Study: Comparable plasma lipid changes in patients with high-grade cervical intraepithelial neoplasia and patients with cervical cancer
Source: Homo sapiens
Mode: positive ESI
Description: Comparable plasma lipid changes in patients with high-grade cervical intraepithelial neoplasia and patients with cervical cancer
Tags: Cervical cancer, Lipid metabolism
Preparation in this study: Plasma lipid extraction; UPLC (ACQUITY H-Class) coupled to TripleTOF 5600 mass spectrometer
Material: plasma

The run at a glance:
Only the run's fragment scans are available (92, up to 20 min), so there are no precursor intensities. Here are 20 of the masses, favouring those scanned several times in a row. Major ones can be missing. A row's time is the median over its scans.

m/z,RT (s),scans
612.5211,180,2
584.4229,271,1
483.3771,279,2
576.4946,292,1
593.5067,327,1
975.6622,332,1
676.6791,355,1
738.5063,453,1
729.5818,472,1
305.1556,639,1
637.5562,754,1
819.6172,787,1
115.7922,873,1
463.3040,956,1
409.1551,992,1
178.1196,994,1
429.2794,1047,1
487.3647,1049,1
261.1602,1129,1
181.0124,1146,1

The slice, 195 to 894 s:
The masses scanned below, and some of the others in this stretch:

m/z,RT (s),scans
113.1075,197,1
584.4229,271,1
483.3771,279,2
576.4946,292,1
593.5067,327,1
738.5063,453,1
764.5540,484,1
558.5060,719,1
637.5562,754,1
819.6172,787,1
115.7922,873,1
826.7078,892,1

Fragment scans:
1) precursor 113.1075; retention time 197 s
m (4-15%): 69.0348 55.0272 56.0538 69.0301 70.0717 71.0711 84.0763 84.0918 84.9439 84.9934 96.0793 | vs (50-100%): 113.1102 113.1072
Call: Tentative composition C6H13N2+.

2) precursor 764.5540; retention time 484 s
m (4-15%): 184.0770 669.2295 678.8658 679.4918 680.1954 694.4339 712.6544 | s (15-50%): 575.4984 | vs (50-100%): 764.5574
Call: Tentative composition C44H79NO7P+.

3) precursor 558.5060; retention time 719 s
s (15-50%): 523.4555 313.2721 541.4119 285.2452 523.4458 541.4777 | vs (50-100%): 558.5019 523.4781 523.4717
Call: Tentative composition C33H68NO5+.

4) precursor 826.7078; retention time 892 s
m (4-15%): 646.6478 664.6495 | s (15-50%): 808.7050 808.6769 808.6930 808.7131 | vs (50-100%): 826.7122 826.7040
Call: Ion C49H96NO8+, likely [M+H]+ of C49H95NO8; structure open. Confidence 0.79.
Fragment ions:
646.6478: C43H84NO2+
808.7050: C49H94NO7+ (H2O lost)
826.7040: C49H96NO8+ precursor
826.7122: C49H96NO8+ precursor

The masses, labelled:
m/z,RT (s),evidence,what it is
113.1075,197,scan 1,tentatively C6H13N2+
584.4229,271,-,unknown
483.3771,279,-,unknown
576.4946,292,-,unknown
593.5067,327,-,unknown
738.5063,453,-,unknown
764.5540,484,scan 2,tentatively C44H79NO7P+
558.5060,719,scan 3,tentatively C33H68NO5+
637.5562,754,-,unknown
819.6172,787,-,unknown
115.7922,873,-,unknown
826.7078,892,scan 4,probably C49H95NO8 [M+H]+